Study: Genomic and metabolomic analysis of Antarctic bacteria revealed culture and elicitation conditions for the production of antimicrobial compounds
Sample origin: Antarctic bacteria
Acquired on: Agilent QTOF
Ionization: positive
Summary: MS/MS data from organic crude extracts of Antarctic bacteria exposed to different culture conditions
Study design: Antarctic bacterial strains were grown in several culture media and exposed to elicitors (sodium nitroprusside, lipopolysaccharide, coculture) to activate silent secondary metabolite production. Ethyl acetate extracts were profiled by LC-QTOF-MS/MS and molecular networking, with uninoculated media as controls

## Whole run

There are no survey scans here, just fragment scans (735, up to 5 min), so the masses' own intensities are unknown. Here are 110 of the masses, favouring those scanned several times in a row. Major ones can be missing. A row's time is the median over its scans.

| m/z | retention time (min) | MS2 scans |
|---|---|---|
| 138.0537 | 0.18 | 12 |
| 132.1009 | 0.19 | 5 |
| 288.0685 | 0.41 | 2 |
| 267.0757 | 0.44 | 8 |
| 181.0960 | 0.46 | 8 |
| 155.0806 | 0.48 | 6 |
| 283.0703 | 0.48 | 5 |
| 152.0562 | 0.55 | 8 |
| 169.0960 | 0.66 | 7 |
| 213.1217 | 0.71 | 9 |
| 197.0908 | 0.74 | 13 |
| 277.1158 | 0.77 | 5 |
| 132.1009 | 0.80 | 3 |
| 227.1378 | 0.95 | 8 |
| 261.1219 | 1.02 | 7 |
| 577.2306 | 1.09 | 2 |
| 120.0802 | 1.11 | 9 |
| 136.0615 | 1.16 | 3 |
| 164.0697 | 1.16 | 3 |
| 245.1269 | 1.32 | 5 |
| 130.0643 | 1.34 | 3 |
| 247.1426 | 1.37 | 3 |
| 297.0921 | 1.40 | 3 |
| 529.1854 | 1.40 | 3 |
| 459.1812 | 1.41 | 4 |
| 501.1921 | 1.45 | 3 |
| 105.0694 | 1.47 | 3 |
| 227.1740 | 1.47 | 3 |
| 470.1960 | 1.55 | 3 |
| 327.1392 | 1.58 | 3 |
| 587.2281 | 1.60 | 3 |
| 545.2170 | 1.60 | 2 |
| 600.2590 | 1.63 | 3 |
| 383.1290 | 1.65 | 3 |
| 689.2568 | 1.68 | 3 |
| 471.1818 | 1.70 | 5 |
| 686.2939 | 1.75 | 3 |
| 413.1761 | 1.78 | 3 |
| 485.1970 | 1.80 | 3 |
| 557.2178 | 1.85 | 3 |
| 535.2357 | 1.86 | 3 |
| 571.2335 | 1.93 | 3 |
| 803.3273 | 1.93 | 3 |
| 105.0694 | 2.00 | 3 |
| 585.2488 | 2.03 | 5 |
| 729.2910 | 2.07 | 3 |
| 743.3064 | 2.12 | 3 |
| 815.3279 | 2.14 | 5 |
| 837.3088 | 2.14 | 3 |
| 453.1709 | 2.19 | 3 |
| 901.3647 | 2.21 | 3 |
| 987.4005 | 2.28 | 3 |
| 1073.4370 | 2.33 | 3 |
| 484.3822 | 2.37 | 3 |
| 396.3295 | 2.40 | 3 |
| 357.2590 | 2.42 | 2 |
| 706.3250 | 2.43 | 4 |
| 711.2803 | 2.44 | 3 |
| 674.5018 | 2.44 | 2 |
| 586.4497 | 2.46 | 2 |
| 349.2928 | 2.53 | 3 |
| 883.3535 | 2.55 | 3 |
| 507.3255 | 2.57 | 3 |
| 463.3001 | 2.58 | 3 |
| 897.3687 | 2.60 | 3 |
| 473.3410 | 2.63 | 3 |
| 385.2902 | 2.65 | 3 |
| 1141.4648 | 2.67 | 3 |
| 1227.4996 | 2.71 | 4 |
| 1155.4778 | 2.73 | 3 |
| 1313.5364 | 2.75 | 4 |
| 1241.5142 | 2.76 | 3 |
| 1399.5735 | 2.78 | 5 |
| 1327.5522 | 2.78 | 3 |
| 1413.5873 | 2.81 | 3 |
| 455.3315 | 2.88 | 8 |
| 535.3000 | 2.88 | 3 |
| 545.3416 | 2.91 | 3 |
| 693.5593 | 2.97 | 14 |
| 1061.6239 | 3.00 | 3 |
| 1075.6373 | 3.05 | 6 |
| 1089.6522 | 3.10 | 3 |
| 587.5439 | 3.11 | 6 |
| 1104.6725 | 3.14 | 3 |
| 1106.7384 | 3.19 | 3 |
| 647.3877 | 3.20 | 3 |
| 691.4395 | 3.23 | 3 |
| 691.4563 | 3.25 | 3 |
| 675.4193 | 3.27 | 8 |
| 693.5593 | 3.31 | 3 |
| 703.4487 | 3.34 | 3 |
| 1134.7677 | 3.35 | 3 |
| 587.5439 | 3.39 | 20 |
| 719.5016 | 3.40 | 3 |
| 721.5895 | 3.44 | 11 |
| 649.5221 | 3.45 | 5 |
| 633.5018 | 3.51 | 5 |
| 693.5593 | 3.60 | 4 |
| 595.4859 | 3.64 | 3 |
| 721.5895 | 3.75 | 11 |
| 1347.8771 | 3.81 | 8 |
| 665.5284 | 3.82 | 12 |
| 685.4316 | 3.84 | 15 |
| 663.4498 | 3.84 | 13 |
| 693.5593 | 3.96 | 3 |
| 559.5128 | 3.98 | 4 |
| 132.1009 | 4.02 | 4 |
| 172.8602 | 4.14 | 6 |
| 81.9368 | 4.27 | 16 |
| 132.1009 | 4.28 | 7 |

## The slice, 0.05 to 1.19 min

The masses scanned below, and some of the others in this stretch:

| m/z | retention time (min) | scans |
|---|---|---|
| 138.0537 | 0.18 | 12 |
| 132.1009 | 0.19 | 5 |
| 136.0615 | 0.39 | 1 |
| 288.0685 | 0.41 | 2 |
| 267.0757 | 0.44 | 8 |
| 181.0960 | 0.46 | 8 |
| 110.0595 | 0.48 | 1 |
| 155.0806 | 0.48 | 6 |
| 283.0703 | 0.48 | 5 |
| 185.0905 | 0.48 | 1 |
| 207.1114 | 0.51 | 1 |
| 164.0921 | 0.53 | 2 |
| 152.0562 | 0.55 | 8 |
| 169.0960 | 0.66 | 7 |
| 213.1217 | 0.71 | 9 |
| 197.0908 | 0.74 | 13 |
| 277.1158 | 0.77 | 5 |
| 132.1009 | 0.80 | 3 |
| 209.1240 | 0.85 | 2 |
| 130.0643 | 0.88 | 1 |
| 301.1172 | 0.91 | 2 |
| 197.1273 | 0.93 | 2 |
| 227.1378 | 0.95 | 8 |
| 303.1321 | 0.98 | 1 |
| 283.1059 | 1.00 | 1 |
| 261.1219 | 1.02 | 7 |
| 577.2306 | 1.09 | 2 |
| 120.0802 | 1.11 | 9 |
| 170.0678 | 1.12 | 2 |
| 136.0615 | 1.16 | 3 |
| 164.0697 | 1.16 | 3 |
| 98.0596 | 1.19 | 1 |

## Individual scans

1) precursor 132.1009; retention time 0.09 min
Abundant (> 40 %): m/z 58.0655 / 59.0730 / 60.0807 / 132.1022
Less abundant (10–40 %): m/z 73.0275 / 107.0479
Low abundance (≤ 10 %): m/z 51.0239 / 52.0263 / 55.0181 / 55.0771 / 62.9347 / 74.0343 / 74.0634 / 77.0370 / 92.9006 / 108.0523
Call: Likely formula C6H13NO2 ([M+H]+, ion C6H14NO2+).
Structure candidates for C6H13NO2 [M+H]+, most likely first: Beta-alanine betaine, C[N+](C)(C)CCC(=O)[O-]: 55%; something else: 45%
Peaks: 132.1022 = C6H14NO2+ precursor; 73.0275 = C3H5O2+ (C3H9N lost); 60.0807 = C3H10N+ (C3H4O2 lost); 58.0655 = C3H8N+ (C3H6O2 lost); 55.0181 = C3H3O+; 51.0239 = C4H3+

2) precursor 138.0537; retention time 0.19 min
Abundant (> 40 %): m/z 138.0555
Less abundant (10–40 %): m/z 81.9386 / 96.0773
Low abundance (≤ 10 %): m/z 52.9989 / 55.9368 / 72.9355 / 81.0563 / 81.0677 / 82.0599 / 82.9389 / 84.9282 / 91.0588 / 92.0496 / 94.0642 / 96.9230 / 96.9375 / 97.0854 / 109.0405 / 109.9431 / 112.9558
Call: Composition C7H8NO2+; not identified further. A better scan would help confirm this.

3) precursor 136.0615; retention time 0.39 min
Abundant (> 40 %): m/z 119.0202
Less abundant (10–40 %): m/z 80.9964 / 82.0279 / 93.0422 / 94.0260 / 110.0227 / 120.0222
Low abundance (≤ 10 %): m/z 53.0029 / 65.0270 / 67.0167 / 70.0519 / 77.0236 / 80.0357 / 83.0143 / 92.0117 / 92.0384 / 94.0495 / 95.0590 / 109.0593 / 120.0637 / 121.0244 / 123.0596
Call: Tentative composition C5H6N5+. A better scan would help confirm this. Some main peaks are unassigned, so the spectrum may be mixed.

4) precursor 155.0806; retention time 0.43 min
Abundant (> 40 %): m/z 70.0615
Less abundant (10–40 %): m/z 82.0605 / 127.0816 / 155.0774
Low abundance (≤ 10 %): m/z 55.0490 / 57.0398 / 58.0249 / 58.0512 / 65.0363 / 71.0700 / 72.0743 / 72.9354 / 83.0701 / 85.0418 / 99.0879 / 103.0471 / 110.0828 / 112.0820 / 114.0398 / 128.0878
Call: Composition C7H11N2O2+; not identified further. A better scan would help confirm this. Some main peaks are unassigned, so the spectrum may be mixed.

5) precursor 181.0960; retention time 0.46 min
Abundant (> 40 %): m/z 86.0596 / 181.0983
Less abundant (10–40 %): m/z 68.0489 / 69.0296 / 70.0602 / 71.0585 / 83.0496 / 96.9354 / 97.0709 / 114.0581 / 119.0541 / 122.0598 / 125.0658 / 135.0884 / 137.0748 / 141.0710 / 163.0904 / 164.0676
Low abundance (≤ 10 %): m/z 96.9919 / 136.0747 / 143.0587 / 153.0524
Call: Tentative composition C9H13N2O2+.

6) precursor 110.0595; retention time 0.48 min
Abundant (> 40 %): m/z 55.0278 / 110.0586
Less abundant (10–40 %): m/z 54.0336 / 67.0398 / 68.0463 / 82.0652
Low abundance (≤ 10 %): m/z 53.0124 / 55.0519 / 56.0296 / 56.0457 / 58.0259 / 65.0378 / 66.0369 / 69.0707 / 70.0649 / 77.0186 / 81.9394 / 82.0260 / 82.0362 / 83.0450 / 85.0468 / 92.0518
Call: Composition C6H8NO+; not identified further. A better scan would help confirm this.

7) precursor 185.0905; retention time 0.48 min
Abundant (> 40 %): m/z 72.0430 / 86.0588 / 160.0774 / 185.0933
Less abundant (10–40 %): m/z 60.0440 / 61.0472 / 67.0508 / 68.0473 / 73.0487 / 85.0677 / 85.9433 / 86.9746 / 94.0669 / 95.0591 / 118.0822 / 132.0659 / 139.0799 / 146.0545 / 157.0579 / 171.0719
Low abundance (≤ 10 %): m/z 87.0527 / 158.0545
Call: Tentative composition C8H13N2O3+.

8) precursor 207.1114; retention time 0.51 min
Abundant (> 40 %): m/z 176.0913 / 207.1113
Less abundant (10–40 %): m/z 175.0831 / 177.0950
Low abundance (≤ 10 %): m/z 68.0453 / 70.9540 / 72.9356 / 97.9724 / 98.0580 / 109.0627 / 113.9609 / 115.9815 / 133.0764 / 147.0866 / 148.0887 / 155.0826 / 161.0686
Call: Tentative composition C11H15N2O2+. Some main peaks are unassigned, so the spectrum may be mixed.

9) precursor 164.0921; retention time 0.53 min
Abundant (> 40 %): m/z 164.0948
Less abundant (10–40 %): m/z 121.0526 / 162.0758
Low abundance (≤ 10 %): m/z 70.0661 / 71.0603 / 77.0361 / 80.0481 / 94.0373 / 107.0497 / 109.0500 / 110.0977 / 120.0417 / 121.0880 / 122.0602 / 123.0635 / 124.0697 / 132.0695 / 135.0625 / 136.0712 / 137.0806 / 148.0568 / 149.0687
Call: Low-mass fragments fit 110.0977 C7H12N+, 71.0603 C3H7N2+, 70.0661 C4H8N+. Often a marker: 70.0661 (proline immonium); isomers are possible. No confident formula. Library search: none.

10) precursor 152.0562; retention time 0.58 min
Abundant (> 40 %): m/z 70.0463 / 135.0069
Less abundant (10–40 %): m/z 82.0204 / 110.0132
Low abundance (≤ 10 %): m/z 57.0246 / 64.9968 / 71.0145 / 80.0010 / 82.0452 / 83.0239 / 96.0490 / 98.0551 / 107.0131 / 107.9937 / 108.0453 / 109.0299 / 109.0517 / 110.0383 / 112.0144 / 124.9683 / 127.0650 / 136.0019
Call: Composition C5H6N5O+; not identified further. A better scan would help confirm this. Some main peaks are unassigned, so the spectrum may be mixed.

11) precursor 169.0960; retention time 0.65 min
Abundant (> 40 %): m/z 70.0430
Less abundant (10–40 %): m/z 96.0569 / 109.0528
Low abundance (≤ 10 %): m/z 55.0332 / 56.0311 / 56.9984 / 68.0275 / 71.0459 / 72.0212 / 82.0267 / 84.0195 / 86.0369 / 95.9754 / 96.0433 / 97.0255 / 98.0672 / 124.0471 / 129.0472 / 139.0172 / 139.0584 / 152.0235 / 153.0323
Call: Tentative composition C8H13N2O2+. A better scan would help confirm this. Some main peaks are unassigned, so the spectrum may be mixed.

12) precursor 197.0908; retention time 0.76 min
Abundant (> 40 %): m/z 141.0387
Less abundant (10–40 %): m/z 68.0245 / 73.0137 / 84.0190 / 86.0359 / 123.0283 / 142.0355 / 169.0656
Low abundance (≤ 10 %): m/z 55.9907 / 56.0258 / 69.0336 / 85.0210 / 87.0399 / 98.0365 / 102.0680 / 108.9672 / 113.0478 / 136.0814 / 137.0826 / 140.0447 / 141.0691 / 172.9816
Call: Composition C9H13N2O3+; not identified further. A better scan would help confirm this.

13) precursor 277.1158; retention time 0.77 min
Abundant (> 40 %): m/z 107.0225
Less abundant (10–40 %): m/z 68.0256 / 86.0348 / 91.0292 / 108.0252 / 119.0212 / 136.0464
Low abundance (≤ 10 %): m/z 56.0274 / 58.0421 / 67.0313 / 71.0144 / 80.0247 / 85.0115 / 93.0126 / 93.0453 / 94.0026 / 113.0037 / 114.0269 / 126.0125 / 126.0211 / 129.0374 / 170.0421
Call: [M+H]+ of C14H16N2O4; a weak lead is cyclo(3-Hydroxy-Pro-Tyr), O=C1NC(Cc2ccc(O)cc2)C(=O)N2CC(O)CC12 or something close to it. Likely class: Carboxylic acids and derivatives. A better scan would help confirm this.
Peaks: 107.0225 = C5H3N2O+ (C9H14O3 lost); 91.0292 = C5H3N2+ (C9H14O4 lost)

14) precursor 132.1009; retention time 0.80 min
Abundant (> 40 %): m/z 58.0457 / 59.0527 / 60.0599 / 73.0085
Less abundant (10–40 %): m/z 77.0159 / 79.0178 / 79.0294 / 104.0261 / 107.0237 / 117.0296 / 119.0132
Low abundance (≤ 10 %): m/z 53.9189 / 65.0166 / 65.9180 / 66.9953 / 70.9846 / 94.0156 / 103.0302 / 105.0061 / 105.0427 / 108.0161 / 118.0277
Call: Composition C6H14NO2+; not identified further. A better scan would help confirm this. Some main peaks are unassigned, so the spectrum may be mixed.

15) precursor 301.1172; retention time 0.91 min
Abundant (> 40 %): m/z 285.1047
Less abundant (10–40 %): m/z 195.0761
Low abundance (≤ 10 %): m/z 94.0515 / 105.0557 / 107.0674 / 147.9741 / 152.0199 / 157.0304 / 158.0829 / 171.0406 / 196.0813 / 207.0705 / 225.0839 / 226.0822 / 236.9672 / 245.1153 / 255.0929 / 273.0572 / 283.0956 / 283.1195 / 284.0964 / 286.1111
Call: Tentative composition C16H17N2O4+. A better scan would help confirm this.

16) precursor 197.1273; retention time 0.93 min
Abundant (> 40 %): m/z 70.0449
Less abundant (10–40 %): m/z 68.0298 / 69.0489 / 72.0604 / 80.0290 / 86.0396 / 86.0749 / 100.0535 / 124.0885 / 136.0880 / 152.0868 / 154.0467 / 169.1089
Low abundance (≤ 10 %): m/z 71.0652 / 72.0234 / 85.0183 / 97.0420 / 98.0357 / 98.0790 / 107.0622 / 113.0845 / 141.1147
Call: Composition C10H17N2O2+; not identified further. A better scan would help confirm this. Some main peaks are unassigned, so the spectrum may be mixed.

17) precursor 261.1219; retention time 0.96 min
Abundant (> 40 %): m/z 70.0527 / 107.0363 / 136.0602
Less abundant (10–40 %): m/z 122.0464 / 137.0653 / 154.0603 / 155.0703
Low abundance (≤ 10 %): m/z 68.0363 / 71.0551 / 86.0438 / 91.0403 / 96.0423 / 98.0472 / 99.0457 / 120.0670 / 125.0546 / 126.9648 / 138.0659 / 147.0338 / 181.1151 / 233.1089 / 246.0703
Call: [M+H]+ of C14H16N2O3; a weak lead is cyclo(tyrosyl-prolyl), O=C1NC(Cc2ccc(O)cc2)C(=O)N2CCCC12 or something close to it. A better scan would help confirm this.
Peaks: 155.0703 = C8H11O3+ (C6H6N2 lost)

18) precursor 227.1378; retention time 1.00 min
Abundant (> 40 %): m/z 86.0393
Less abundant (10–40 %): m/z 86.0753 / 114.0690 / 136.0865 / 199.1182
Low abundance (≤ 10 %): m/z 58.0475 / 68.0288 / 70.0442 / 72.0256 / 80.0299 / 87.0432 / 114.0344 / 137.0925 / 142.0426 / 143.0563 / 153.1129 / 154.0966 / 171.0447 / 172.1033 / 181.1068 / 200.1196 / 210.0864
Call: Composition C11H19N2O3+; not identified further. A better scan would help confirm this. Some main peaks are unassigned, so the spectrum may be mixed.

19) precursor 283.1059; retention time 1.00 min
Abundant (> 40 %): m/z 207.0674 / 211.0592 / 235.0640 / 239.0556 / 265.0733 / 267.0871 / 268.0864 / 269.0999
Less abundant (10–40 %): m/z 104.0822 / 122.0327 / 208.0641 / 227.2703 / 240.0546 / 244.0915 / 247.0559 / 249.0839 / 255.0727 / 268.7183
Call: Elutes with scan 17, and the two masses fit one molecule, C14H16N2O3, as [M+H]+ there and [M+Na]+ here. Going by this scan only: Likely formula C16H14N2O3 ([M+H]+, ion C16H15N2O3+). Likely class: Harmala alkaloids. A better scan would help confirm this.

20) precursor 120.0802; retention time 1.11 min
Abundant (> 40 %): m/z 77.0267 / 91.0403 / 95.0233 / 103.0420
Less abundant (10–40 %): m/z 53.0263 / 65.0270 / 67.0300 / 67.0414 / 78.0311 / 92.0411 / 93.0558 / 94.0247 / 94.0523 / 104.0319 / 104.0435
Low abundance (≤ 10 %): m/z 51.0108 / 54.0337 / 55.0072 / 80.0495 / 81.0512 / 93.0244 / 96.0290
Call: Tentative composition C8H10N+.

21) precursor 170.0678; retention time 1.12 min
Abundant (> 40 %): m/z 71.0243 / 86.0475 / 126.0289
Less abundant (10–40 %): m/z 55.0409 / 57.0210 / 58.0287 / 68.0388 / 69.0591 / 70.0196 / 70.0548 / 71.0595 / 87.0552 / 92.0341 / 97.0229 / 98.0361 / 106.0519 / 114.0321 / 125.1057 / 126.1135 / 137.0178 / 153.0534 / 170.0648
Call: Neutral losses: CH2O2 + H2O to 106.0519. Low-mass fragments fit 87.0552 C3H7N2O+, 71.0595 C3H7N2+, 71.0243 C2H3N2O+. No confident formula. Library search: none.

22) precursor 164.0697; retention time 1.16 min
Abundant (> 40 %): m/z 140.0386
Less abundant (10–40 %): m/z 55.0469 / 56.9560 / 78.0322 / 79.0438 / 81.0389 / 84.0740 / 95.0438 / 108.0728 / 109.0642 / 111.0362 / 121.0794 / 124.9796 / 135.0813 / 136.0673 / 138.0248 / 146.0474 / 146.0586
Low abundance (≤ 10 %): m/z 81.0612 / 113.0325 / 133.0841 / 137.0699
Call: Tentative composition C9H10NO2+. Some main peaks are unassigned, so the spectrum may be mixed.

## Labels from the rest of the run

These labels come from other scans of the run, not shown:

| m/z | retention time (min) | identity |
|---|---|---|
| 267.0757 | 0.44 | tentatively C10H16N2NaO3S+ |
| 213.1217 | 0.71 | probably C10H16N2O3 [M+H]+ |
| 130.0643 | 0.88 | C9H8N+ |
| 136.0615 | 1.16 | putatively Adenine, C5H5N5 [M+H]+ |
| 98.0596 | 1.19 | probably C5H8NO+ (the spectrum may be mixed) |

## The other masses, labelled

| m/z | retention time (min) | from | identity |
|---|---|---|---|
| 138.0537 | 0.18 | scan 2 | probably C7H8NO2+ |
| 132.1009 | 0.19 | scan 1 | probably C6H13NO2 [M+H]+ |
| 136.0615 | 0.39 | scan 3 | tentatively C5H6N5+ (the spectrum may be mixed) |
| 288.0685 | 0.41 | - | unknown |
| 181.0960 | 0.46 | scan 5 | tentatively C9H13N2O2+ |
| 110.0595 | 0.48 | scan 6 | probably C6H8NO+ |
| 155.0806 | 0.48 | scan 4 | probably C7H11N2O2+ (the spectrum may be mixed) |
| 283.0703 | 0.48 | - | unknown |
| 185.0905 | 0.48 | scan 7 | tentatively C8H13N2O3+ |
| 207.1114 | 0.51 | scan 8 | tentatively C11H15N2O2+ (the spectrum may be mixed) |
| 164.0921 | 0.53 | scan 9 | unknown |
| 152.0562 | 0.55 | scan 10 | probably C5H6N5O+ (the spectrum may be mixed) |
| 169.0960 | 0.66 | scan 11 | tentatively C8H13N2O2+ (the spectrum may be mixed) |
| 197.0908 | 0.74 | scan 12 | probably C9H13N2O3+ |
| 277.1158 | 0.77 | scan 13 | tentatively cyclo(3-Hydroxy-Pro-Tyr) or an isomer, C14H16N2O4 [M+H]+ |
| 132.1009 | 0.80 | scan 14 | probably C6H14NO2+ (the spectrum may be mixed) |
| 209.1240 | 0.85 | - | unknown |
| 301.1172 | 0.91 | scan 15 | tentatively C16H17N2O4+ |
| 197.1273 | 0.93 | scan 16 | probably C10H17N2O2+ (the spectrum may be mixed) |
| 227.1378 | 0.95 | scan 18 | probably C11H19N2O3+ (the spectrum may be mixed) |
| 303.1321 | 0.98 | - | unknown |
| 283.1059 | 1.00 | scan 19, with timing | probably C16H14N2O3 [M+H]+, though it may just be [M+Na]+ of the molecule that gives 261.1219 (tentatively cyclo(tyrosyl-prolyl) or an isomer) |
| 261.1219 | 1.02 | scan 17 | tentatively cyclo(tyrosyl-prolyl) or an isomer, C14H16N2O3 [M+H]+ |
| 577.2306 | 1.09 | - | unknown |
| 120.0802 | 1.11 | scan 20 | tentatively C8H10N+ |
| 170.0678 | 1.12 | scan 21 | unknown |
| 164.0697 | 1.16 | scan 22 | tentatively C9H10NO2+ (the spectrum may be mixed) |